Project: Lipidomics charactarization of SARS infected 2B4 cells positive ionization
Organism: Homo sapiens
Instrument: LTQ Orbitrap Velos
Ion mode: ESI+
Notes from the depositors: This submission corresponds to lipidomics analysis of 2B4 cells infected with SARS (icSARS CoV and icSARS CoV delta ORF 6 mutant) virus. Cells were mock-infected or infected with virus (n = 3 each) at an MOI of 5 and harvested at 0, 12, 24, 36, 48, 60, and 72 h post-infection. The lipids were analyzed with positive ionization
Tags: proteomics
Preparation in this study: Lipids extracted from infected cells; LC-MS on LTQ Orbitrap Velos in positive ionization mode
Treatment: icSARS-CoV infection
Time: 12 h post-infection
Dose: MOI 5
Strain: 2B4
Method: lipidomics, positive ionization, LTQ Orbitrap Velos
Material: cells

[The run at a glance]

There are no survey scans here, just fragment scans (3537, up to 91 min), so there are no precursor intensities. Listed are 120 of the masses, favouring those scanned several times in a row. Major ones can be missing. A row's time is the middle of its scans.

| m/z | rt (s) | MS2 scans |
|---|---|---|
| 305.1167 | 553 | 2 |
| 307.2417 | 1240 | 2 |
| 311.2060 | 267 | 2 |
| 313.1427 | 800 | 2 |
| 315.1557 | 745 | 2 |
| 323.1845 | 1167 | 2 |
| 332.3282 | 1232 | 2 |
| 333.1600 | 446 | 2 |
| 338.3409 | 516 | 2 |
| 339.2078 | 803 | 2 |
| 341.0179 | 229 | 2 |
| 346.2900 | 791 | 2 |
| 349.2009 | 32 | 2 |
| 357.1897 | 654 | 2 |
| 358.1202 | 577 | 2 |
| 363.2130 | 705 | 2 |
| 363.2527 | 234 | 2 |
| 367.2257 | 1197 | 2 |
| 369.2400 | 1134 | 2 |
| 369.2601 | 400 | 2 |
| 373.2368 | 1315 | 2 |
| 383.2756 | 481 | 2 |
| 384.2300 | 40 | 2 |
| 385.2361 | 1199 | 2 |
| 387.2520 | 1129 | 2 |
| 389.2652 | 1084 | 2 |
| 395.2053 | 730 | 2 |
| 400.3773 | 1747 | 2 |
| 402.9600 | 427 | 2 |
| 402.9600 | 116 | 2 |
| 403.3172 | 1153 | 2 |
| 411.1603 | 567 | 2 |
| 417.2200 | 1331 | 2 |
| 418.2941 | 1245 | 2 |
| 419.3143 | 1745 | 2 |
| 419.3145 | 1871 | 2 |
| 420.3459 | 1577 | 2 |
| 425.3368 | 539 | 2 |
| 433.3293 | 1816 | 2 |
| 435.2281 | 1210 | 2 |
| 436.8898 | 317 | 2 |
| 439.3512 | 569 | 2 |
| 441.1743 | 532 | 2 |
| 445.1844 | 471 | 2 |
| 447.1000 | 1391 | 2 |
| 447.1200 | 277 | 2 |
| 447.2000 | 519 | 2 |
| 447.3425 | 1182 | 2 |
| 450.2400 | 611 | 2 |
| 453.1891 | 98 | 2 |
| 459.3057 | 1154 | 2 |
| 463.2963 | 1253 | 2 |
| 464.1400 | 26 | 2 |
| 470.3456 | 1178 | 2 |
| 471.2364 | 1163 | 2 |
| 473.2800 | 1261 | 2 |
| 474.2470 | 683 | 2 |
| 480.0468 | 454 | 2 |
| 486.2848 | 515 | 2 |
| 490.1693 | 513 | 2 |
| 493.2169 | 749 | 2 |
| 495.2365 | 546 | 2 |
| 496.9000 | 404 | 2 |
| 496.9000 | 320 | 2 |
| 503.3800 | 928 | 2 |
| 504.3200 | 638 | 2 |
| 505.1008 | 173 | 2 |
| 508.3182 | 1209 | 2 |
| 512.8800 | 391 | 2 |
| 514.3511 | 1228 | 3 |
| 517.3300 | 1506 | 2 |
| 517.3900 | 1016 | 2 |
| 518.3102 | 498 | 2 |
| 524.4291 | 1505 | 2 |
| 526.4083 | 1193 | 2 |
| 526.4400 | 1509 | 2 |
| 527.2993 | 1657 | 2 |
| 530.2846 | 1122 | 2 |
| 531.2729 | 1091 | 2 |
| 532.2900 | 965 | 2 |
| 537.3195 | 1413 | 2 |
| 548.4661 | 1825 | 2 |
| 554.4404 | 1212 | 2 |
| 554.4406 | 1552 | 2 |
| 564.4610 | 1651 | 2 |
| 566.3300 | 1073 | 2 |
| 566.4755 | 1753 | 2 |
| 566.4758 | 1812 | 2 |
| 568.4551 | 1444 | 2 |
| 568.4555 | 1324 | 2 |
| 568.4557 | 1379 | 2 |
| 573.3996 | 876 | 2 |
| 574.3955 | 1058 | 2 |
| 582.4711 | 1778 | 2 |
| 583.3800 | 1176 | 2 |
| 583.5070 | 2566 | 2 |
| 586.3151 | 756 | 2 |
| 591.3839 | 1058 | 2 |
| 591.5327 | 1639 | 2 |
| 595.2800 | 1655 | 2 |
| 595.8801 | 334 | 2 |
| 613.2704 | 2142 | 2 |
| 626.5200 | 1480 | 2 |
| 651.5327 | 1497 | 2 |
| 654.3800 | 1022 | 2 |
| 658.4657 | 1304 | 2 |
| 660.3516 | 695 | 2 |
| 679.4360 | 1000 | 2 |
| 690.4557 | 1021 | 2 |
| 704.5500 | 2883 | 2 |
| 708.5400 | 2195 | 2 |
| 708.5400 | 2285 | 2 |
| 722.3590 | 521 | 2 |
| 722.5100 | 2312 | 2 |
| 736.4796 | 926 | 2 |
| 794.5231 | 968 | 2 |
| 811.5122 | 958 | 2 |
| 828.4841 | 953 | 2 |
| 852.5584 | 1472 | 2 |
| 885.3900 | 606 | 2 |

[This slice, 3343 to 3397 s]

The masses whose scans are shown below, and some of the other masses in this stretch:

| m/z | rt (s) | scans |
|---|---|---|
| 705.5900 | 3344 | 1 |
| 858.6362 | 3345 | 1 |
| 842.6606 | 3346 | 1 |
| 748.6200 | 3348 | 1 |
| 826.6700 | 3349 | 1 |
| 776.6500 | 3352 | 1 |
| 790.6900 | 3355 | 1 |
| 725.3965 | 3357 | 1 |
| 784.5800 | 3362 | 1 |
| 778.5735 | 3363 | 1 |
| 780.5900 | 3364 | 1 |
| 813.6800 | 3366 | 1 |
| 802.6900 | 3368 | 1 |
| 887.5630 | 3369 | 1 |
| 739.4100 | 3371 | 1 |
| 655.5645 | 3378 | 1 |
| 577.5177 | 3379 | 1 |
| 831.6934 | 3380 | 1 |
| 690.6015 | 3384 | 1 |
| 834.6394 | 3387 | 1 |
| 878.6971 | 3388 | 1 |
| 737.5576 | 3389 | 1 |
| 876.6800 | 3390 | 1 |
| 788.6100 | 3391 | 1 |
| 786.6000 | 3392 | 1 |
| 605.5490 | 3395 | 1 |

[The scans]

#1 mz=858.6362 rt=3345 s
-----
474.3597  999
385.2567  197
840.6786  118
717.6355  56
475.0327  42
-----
Composition C51H89NO7P+; not identified further. Class: Glycerophospholipids. This scan alone may not settle the call.
Annotated peaks:
- 474.3597 = C29H48NO4+

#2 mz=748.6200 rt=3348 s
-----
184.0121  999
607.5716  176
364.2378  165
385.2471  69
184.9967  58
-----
Likely the lipid PC O-34:0 (C42H86NO7P, [M+H]+). This scan alone may not settle the call.
Annotated peaks:
- 385.2471 = C21H38O4P+

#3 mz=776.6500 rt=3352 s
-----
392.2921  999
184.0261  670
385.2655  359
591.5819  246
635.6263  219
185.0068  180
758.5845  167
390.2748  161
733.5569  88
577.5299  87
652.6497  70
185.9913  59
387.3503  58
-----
Tentatively the lipid PE O-39:0 (C44H90NO7P, [M+H]+). This scan alone may not settle the call.
Annotated peaks:
- 591.5819 = C43H75+
- 577.5299 = C34H74O4P+
- 390.2748 = C20H41NO4P+

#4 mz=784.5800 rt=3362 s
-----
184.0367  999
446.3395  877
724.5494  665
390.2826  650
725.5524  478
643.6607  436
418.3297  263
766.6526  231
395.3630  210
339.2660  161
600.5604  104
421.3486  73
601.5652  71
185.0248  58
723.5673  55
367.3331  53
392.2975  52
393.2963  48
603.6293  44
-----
Ion formula probably C44H83NO8P+. This scan alone may not settle the call.

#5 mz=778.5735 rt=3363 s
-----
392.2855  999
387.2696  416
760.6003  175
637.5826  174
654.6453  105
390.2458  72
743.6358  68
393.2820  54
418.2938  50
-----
Ion formula probably C45H81NO7P+. This scan alone may not settle the call.
Annotated peaks:
- 418.2938 = C25H40NO4+
- 387.2696 = C28H35O+

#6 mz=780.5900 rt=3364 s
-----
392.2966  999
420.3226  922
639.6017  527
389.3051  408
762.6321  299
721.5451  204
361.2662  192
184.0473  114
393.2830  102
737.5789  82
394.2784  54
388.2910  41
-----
Ion formula probably C45H83NO7P+. Class: Glycerophospholipids.
Annotated peaks:
- 737.5789 = C44H82O6P+ (loss of HNCO)
- 392.2966 = C27H38NO+
- 389.3051 = C25H41O3+

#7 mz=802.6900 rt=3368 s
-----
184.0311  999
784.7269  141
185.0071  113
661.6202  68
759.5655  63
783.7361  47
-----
Ion formula probably C50H92NO6+. This scan alone may not settle the call.

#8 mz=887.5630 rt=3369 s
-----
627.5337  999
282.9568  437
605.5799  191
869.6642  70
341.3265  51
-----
C47H84O13P+; most likely C47H83O13P as [M+H]+. No structure assigned.
Annotated peaks:
- 627.5337 = C41H71O4+

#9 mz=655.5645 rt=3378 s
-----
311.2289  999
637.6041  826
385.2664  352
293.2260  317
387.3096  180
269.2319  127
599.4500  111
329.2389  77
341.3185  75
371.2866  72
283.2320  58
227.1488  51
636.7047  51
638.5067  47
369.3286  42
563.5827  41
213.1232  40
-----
Ion formula probably C43H75O4+. This scan alone may not settle the call. Much of the strong signal is not assigned to this ion.

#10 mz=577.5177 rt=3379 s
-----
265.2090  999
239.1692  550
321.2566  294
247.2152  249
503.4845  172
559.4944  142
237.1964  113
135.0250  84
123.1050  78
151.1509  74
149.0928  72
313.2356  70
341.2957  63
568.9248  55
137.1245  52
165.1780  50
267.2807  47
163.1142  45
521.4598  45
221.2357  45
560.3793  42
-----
Composition C37H69O4+; not identified further. This scan alone may not settle the call. Much of the strong signal is not assigned to this ion.

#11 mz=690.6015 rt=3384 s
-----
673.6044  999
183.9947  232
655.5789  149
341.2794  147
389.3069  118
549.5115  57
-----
Ion formula probably C43H80NO5+.

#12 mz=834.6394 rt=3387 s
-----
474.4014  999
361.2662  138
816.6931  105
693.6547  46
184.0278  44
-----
Ion formula probably C49H89NO7P+. This scan alone may not settle the call.

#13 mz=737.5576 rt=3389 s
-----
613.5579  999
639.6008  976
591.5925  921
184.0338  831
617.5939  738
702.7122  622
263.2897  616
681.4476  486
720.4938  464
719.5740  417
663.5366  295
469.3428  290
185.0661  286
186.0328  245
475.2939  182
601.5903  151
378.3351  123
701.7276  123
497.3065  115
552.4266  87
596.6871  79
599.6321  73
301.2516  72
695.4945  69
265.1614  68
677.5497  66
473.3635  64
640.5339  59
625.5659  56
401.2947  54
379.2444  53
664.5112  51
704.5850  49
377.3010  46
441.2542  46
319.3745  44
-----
Ion formula probably C42H78N2O6P+. This scan alone may not settle the call.

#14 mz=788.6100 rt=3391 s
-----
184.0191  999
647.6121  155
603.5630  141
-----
Ion formula probably C44H87NO8P+. This scan alone may not settle the call. Much of the strong signal is not assigned to this ion.

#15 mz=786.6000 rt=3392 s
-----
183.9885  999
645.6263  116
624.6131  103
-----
Ion formula probably C44H85NO8P+. This scan alone may not settle the call.

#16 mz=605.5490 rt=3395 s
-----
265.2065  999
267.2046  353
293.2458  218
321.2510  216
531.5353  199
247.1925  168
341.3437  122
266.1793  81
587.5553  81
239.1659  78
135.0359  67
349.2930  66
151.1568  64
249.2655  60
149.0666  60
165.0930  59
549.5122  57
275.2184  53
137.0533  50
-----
Composition C39H73O4+; not identified further. This scan alone may not settle the call.

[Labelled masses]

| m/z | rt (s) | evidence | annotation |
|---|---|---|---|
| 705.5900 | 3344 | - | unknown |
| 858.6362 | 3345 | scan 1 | probably C51H89NO7P+ |
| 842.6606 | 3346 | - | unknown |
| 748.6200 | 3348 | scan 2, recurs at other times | likely PC O-34:0, C42H86NO7P [M+H]+ (perhaps background, or a peak's tail) |
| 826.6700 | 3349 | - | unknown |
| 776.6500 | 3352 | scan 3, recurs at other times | tentatively PE O-39:0, C44H90NO7P [M+H]+ (perhaps background, or a peak's tail) |
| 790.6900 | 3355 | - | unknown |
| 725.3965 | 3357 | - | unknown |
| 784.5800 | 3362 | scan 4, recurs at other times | tentatively C44H83NO8P+ (perhaps background, or a peak's tail) |
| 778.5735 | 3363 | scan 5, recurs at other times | tentatively C45H81NO7P+ (perhaps background, or a peak's tail) |
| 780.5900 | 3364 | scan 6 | tentatively C45H83NO7P+ |
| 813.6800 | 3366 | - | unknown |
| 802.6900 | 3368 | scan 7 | tentatively C50H92NO6+ |
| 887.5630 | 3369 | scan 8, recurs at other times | probably C47H83O13P [M+H]+ (perhaps background, or a peak's tail) |
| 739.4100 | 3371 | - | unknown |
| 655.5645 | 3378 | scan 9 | tentatively C43H75O4+ (the spectrum may be mixed) |
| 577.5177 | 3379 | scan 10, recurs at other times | probably C37H69O4+ (the spectrum may be mixed) (perhaps background, or a peak's tail) |
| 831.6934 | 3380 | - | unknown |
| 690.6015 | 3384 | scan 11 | tentatively C43H80NO5+ |
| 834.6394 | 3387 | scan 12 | tentatively C49H89NO7P+ |
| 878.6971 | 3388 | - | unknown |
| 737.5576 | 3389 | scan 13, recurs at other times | tentatively C42H78N2O6P+ (perhaps background, or a peak's tail) |
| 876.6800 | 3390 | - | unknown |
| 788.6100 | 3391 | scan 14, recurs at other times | tentatively C44H87NO8P+ (the spectrum may be mixed) (perhaps background, or a peak's tail) |
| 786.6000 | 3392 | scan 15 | tentatively C44H85NO8P+ |
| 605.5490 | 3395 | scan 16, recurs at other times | probably C39H73O4+ (perhaps background, or a peak's tail) |